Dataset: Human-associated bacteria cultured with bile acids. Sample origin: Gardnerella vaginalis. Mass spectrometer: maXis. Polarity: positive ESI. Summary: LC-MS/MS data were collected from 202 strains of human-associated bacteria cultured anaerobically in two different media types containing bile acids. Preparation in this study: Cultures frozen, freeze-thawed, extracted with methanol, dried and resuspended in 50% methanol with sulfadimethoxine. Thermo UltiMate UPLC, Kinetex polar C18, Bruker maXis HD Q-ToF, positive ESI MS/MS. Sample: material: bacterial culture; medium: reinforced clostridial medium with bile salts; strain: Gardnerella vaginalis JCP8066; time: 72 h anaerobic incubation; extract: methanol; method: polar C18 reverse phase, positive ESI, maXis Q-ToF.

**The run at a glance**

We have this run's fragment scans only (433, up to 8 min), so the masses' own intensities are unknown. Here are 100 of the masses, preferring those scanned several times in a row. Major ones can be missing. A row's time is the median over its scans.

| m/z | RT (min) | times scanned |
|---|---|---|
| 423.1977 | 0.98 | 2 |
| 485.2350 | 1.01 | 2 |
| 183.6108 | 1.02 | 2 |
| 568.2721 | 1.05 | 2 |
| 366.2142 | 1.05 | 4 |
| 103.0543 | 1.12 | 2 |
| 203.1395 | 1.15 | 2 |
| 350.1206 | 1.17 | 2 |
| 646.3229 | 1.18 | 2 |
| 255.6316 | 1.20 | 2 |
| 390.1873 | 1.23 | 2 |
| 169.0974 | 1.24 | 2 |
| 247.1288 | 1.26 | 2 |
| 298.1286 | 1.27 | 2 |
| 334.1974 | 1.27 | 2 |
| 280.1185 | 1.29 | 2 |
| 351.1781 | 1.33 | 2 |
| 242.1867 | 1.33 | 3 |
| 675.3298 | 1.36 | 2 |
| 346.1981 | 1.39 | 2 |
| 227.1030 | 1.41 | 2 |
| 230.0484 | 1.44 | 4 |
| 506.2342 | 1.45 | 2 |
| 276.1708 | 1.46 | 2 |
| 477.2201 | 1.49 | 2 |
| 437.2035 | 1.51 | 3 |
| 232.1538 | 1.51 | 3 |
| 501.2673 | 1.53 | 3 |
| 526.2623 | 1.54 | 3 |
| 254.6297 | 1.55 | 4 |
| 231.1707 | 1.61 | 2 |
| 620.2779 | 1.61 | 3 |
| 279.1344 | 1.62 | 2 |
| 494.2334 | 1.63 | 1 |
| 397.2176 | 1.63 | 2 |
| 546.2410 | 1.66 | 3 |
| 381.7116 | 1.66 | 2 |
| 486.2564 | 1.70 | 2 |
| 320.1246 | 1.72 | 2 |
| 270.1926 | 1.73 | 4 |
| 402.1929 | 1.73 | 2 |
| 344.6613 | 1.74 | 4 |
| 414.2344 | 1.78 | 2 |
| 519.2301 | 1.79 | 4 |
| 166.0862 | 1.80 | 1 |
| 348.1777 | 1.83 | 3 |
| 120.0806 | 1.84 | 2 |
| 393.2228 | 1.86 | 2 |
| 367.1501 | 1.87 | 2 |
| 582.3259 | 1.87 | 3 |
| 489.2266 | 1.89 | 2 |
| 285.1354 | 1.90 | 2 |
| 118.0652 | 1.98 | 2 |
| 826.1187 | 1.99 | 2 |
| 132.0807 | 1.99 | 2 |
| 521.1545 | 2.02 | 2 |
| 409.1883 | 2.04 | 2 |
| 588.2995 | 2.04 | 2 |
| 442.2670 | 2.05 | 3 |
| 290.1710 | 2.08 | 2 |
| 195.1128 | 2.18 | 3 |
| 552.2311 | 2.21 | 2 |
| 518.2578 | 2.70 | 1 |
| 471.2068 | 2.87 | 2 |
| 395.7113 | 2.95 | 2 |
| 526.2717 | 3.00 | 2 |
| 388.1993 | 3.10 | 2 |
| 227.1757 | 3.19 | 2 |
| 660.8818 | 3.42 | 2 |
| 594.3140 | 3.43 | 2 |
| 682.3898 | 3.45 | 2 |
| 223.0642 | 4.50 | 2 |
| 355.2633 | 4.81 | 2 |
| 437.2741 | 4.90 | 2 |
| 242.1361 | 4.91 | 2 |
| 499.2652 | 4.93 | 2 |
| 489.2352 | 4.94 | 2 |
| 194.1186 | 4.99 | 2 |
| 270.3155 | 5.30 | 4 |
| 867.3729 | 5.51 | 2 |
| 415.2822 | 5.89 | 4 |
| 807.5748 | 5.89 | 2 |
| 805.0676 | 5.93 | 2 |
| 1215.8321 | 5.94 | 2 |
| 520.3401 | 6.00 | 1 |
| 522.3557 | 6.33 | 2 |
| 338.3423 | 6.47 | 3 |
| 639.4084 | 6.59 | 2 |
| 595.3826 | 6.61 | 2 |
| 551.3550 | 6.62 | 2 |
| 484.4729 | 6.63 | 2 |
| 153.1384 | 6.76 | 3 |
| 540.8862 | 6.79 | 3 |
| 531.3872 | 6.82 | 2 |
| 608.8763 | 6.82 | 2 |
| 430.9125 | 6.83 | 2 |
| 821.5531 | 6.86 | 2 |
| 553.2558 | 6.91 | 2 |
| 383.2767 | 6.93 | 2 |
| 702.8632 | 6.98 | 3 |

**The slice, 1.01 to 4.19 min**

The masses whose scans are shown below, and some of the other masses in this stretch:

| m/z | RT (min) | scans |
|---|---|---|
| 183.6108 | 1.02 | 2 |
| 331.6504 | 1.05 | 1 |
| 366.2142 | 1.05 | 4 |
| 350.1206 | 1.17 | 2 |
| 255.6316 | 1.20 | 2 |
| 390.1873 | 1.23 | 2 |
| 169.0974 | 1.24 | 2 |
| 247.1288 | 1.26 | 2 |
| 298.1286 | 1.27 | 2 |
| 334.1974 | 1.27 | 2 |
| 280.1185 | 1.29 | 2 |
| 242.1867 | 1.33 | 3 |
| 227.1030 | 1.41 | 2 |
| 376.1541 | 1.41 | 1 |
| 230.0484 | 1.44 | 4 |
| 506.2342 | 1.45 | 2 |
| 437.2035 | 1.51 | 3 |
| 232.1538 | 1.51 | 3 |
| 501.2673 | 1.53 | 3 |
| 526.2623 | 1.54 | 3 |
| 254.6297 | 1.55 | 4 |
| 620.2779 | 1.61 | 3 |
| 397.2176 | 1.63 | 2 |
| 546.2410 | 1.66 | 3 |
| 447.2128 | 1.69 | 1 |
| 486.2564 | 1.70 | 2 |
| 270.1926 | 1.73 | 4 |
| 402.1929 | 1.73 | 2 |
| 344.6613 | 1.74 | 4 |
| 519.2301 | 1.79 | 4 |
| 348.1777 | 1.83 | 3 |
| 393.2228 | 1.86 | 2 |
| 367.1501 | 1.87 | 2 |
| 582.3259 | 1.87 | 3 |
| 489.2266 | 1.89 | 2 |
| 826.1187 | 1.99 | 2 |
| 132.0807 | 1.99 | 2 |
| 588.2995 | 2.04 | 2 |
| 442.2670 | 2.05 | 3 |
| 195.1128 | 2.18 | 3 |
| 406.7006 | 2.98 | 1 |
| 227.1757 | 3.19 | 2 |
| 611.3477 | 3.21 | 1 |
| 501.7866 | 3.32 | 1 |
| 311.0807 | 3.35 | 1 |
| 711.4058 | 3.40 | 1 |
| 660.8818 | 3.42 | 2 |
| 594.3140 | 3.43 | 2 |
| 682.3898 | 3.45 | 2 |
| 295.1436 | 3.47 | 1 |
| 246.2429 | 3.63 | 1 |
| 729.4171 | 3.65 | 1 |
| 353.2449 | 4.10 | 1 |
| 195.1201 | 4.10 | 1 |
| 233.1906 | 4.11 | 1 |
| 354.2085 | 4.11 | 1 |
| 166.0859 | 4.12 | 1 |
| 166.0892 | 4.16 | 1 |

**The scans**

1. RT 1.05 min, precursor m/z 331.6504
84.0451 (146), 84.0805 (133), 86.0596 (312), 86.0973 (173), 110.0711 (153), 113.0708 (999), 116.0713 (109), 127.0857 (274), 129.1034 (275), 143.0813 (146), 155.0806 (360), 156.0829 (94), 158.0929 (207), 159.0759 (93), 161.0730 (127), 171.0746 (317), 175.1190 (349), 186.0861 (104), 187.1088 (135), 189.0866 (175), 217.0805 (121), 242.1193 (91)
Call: Small ions: 116.0713 C5H10NO2+, 113.0708 C5H9N2O+, 110.0711 C5H8N3+, 86.0973 C5H12N+, 86.0596 C4H8NO+, 84.0805 C5H10N+, 84.0451 C4H6NO+. Commonly read as 110.0711 (histidine immonium), 86.0973 (leucine or isoleucine immonium), though other structures fit.

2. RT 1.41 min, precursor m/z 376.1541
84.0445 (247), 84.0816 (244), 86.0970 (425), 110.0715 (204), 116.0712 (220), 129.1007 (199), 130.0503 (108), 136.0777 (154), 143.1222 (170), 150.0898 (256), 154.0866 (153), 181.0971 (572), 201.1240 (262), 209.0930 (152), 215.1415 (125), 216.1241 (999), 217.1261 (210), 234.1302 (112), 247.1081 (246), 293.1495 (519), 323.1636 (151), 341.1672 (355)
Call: Small ions: 154.0866 C8H12NO2+, 130.0503 C5H8NO3+, 116.0712 C5H10NO2+, 86.0970 C5H12N+, 84.0816 C5H10N+, 84.0445 C4H6NO+. Commonly read as 86.0970 (leucine or isoleucine immonium), 84.0816 (lysine or pipecolate immonium), 84.0445 (glutamate or glutamine fragment), though other structures fit.

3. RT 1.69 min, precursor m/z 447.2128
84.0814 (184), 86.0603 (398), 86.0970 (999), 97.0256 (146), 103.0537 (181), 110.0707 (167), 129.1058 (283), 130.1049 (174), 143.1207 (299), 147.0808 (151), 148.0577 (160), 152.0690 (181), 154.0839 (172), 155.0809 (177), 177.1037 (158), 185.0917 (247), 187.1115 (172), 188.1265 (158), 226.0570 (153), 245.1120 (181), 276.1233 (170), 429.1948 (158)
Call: Small ions: 110.0707 C5H8N3+, 103.0537 C8H7+, 86.0970 C5H12N+, 86.0603 C4H8NO+, 84.0814 C5H10N+. Commonly read as 110.0707 (histidine immonium), 86.0970 (leucine or isoleucine immonium), 84.0814 (lysine or pipecolate immonium), though other structures fit.

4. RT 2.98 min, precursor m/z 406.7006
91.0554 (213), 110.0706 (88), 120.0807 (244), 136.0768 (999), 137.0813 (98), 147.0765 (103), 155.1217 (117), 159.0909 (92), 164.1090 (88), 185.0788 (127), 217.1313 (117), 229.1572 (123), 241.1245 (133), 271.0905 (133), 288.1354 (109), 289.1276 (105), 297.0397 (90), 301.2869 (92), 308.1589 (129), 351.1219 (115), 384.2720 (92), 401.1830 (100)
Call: Small ions: 159.0909 C10H11N2+, 147.0765 C5H11N2O3+, 120.0807 C8H10N+, 110.0706 C5H8N3+. Commonly read as 120.0807 (phenylalanine immonium), though other structures fit.

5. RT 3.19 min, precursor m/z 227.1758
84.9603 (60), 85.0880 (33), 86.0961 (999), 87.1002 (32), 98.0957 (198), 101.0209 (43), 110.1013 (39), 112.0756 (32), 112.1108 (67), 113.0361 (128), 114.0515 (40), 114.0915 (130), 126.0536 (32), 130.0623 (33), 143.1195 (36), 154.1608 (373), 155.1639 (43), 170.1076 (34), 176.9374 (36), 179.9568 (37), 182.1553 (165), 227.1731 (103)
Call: Likely formula C12H22N2O2 ([M+H]+, ion C12H23N2O2+). A better scan would help confirm this.
Peaks:
- 86.0961: C5H12N+ (loss of C7H11NO2)
- 98.0957: C6H12N+ (loss of C6H11NO2)
- 114.0915: C6H12NO+ (loss of C6H11NO)
- 227.1731: C12H23N2O2+ (precursor)

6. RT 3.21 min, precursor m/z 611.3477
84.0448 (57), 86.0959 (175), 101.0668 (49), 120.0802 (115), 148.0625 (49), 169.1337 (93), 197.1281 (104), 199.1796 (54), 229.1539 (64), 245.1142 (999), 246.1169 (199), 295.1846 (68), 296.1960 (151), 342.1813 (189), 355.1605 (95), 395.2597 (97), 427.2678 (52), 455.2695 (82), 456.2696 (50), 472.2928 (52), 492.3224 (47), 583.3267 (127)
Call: Small ions: 169.1337 C9H17N2O+, 120.0802 C8H10N+, 86.0959 C5H12N+, 84.0448 C4H6NO+. Commonly read as 86.0959 (leucine or isoleucine immonium), though other structures fit.

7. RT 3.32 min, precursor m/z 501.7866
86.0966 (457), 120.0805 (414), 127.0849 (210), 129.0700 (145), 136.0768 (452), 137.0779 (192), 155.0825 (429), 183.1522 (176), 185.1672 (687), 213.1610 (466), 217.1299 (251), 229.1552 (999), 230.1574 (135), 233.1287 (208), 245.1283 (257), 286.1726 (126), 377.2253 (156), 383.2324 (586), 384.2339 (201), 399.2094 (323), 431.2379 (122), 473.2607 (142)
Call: Small ions: 129.0700 C10H9+, 120.0805 C8H10N+, 86.0966 C5H12N+. Commonly read as 120.0805 (phenylalanine immonium), 86.0966 (leucine or isoleucine immonium), though other structures fit.

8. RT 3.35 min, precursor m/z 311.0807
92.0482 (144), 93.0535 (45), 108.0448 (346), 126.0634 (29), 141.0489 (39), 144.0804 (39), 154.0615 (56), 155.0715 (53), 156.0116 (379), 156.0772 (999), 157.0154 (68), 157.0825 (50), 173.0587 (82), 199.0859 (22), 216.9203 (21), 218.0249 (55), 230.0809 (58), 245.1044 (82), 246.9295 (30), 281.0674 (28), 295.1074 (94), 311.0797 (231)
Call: Likely Sulfadimethoxine, COc1cc(NS(=O)(=O)c2ccc(N)cc2)nc(OC)n1 (C12H14N4O4S, [M+H]+). Class: Benzene and substituted derivatives.
Peaks:
- 108.0448: C6H6NO+
- 154.0615: C6H8N3O2+ (*Nc1cc(OC)nc(OC)n1)
- 156.0116: C6H6NO2S+ (*S(=O)(=O)c1ccc(N)cc1)
- 156.0772: C6H10N3O2+ (*Nc1cc(OC)nc(OC)n1)
- 245.1044: C12H13N4O2+ (loss of H2O2S)
- 311.0797: C12H15N4O4S+ (precursor)
Ranked candidates for C12H14N4O4S [M+H]+:
- Sulfadimethoxine, COc1cc(NS(=O)(=O)c2ccc(N)cc2)nc(OC)n1 (77%)
- sulphamoprine, COc1cc(OC)nc(NS(=O)(=O)c2ccc(N)cc2)n1 (9%)
- Sulfadoxine, COc1ncnc(NS(=O)(=O)c2ccc(N)cc2)c1OC (5%)
- none of these (9%)

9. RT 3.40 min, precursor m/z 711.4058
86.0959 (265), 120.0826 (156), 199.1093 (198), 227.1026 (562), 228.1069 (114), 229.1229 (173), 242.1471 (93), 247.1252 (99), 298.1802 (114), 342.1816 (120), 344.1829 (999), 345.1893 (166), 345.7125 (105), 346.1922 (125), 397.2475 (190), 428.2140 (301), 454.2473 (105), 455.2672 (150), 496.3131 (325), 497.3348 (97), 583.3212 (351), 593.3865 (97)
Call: Small ions: 86.0959 C5H12N+. Commonly read as 86.0959 (leucine or isoleucine immonium), though other structures fit.

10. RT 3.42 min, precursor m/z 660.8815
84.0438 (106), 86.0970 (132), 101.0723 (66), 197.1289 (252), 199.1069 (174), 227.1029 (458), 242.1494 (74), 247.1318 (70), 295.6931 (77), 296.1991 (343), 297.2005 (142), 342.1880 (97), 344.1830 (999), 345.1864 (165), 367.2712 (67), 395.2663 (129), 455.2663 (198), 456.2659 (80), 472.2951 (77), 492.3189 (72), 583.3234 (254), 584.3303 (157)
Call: Small ions: 86.0970 C5H12N+, 84.0438 C4H6NO+.

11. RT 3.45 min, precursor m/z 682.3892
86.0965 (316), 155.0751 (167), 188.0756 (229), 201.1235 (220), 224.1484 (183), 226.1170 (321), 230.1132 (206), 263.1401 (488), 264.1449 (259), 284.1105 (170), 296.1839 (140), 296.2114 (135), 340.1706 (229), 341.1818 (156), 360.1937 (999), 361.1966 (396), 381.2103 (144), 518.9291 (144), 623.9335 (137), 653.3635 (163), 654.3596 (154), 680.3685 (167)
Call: Neutral losses: C2H4 to 654.3596. Small ions: 86.0965 C5H12N+. Commonly read as 86.0965 (leucine or isoleucine immonium), though other structures fit.

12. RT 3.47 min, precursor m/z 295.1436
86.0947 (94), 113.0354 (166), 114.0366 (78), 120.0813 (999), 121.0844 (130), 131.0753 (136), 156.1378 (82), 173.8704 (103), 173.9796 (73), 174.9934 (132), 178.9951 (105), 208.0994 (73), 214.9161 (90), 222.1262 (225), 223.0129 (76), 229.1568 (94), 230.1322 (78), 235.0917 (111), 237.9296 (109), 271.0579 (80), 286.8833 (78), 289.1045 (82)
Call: Best ion formula, uncertain: C18H19N2O2+.
Peaks:
- 113.0354: C4H5N2O2+ (loss of C14H14)
- 120.0813: C8H10N+ (loss of C10H9NO2)

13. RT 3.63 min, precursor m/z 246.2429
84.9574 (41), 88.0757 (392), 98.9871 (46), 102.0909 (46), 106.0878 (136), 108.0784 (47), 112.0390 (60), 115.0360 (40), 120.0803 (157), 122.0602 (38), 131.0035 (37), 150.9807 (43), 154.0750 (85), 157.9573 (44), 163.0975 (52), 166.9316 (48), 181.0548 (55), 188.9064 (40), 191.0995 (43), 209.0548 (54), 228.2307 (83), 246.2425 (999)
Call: The ion is C14H32NO2+.

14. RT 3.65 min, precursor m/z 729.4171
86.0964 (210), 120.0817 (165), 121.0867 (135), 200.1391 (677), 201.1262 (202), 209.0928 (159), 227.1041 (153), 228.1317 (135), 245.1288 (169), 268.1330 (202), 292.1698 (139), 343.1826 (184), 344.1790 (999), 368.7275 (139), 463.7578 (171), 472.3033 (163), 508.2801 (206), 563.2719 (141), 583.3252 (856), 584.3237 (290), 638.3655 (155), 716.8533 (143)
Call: Small ions: 121.0867 C5H13O3+, 120.0817 C8H10N+, 86.0964 C5H12N+. Commonly read as 120.0817 (phenylalanine immonium), 86.0964 (leucine or isoleucine immonium), though other structures fit.

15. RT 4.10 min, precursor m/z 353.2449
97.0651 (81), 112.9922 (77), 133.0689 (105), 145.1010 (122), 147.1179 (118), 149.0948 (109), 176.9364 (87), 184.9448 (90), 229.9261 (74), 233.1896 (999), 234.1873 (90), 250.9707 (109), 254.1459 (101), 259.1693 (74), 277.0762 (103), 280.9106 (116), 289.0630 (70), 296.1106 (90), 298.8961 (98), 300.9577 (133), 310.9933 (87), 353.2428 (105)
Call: Small ions: 145.1010 C11H13+, 97.0651 C6H9O+.

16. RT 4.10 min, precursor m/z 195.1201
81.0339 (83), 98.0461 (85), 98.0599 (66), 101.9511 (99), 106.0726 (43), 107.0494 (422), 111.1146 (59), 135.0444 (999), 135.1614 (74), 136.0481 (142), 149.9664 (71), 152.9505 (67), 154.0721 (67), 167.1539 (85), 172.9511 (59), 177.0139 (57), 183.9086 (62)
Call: Best ion formula, uncertain: C11H16NO2+. The selected precursor is its M+1 isotope peak.

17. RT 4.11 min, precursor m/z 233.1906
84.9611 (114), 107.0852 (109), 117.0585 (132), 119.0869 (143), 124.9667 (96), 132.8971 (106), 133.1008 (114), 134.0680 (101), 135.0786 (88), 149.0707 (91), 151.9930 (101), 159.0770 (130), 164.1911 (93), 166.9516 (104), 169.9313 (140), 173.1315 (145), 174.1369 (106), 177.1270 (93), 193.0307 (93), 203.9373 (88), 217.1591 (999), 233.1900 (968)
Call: Best ion formula, uncertain: C16H25O+.
Peaks:
- 107.0852: C8H11+ (loss of C8H14O)
- 133.1008: C10H13+ (loss of C6H12O)
- 173.1315: C13H17+ (loss of C3H8O)
- 177.1270: C12H17O+ (loss of C4H8)
- 217.1591: C15H21O+ (loss of CH4)
- 233.1900: C16H25O+ (precursor)
Ranked candidates for C16H24O [M+H]+:
- 1-(2,6,6-Trimethyl-2-cyclohexen-1-yl)-1,6-heptadien-3-one, C=CCCC(=O)C=CC1C(C)=CCCC1(C)C (33%)
- C=C(C)C1OC2CCCCC2C2=CCCCC21 (5%)
- C=C1CCC23CC1C(C)C(CC=C(C)C)(C2)O3 (in silico) (3%)
- none of these (59%)

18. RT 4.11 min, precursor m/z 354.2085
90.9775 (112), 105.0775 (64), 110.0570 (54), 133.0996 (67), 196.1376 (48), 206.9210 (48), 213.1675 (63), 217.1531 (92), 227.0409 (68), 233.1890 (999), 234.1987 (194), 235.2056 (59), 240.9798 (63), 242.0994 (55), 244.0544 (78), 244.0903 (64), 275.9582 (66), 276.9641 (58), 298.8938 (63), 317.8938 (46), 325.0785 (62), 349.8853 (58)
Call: Best ion formula, uncertain: C22H28NO3+. A better scan would help confirm this.
Peaks:
- 233.1890: C16H25O+ (loss of C6H3NO2)

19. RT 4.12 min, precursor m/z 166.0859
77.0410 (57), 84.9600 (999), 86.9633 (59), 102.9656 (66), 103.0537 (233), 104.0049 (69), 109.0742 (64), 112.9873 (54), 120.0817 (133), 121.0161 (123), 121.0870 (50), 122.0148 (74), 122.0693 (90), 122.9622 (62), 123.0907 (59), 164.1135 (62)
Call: The ion is C9H12NO2+. A better scan would help confirm this. Some main peaks are unassigned, so the spectrum may be mixed.

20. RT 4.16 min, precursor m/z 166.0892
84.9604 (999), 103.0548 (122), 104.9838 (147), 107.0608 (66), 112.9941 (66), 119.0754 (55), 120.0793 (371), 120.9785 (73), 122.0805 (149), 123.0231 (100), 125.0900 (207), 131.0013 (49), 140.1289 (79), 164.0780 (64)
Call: Unknown.

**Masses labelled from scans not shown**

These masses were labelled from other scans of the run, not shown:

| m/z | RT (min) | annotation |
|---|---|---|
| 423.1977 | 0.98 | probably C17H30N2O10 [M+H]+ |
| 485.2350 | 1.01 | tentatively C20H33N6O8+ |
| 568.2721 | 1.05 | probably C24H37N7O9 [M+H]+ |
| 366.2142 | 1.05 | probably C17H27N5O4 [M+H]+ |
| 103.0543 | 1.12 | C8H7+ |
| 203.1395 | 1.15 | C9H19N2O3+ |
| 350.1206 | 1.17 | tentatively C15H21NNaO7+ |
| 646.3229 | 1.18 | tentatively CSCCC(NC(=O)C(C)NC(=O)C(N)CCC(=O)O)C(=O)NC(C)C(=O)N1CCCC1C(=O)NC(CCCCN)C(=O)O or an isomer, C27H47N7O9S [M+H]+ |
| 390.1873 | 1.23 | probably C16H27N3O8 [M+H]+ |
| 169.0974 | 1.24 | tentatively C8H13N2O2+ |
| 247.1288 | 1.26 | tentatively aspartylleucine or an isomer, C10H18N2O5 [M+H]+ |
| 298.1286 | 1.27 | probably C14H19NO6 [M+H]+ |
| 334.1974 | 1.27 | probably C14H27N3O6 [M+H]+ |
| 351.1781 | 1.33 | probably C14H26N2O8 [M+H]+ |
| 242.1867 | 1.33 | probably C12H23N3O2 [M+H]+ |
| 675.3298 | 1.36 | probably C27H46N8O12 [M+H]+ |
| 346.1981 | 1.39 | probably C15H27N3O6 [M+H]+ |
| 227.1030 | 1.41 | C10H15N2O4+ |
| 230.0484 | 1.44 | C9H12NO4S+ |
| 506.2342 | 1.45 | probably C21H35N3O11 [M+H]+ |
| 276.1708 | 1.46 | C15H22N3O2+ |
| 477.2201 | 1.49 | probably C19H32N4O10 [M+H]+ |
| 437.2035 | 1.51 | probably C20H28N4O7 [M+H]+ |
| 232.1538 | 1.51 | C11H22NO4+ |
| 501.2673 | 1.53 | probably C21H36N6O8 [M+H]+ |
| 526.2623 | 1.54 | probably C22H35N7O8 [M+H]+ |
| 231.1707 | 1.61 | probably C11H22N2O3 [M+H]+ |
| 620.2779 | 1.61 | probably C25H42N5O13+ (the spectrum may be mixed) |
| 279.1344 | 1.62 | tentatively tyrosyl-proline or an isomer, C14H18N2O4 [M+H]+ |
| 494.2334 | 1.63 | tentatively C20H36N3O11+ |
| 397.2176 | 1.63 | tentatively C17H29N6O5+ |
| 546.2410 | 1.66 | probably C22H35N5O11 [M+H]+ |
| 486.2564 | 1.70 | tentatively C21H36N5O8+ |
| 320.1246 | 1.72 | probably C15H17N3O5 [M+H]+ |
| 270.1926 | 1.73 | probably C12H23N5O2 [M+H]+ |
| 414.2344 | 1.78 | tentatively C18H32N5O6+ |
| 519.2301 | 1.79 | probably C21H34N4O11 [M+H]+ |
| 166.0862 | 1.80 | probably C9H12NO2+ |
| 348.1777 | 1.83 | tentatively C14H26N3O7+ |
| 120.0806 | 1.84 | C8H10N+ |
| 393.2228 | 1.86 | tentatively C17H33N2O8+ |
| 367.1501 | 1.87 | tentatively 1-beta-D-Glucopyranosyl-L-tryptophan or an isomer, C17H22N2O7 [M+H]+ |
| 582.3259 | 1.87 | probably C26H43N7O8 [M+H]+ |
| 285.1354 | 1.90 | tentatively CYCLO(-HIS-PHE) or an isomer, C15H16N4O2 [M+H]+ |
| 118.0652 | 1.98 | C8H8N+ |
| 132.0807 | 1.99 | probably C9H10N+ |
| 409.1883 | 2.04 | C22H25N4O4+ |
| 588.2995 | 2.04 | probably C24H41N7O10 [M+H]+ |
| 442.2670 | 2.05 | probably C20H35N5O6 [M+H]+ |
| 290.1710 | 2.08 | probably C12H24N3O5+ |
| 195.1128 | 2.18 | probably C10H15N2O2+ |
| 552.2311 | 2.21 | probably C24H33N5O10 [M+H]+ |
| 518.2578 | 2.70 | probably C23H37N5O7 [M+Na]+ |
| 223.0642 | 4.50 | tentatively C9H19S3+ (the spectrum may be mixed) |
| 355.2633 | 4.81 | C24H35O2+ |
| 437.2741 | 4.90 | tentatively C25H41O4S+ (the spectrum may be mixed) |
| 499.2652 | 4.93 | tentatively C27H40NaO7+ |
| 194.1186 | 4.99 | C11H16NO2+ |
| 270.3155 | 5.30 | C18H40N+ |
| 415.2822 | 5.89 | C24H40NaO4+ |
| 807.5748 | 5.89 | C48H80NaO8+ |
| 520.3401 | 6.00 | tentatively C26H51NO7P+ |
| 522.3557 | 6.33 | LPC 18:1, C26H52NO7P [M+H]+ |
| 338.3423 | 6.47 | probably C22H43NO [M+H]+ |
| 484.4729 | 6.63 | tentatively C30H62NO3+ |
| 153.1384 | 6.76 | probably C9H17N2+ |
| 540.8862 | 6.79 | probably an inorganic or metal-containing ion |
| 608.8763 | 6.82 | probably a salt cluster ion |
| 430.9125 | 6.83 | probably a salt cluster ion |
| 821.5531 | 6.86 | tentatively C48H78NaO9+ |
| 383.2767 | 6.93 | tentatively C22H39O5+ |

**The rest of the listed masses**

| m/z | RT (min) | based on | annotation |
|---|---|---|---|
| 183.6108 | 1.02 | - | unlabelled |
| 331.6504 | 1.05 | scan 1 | unlabelled |
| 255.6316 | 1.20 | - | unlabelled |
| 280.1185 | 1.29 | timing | probably [M+H-H2O]+ of the molecule that gives 298.1286 (C14H19NO6) |
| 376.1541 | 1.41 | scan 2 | unlabelled |
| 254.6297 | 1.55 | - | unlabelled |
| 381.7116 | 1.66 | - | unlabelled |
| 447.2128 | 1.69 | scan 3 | unlabelled |
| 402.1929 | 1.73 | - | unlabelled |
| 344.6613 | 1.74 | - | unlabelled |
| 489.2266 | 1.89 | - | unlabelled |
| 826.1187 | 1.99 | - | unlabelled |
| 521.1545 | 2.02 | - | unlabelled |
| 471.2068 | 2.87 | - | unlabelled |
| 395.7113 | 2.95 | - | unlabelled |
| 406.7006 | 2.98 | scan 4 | unlabelled |
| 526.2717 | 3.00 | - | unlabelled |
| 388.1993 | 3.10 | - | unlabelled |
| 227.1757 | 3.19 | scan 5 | probably C12H22N2O2 [M+H]+ |
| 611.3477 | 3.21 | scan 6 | unlabelled |
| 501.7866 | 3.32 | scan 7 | unlabelled |
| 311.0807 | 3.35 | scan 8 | likely Sulfadimethoxine, C12H14N4O4S [M+H]+, often an added standard |
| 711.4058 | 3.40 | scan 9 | unlabelled |
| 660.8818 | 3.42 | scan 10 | unlabelled |
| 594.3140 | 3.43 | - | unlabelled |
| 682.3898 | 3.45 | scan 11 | unlabelled |
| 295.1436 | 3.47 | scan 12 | tentatively C18H19N2O2+ |
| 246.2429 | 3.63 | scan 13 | probably C14H32NO2+ |
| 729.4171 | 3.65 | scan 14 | unlabelled |
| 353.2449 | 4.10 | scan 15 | unlabelled |
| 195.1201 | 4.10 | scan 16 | perhaps an isotope peak of C11H16NO2+ |
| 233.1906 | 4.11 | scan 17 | tentatively C16H25O+ |
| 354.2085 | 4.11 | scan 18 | tentatively C22H28NO3+ |
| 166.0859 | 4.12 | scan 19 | probably C9H12NO2+ (the spectrum may be mixed) |
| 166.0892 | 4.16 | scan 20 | unlabelled |
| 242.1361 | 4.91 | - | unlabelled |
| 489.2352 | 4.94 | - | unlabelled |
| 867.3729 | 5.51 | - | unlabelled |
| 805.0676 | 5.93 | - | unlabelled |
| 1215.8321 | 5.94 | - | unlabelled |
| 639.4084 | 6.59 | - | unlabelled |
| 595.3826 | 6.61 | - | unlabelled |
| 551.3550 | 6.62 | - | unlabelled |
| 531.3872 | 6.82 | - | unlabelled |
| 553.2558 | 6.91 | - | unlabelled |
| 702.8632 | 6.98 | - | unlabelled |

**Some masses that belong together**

- At 1.27 min, 2 masses probably come from one molecule, C14H19NO6: 298.1286 [M+H]+ and 280.1185 [M+H-H2O]+.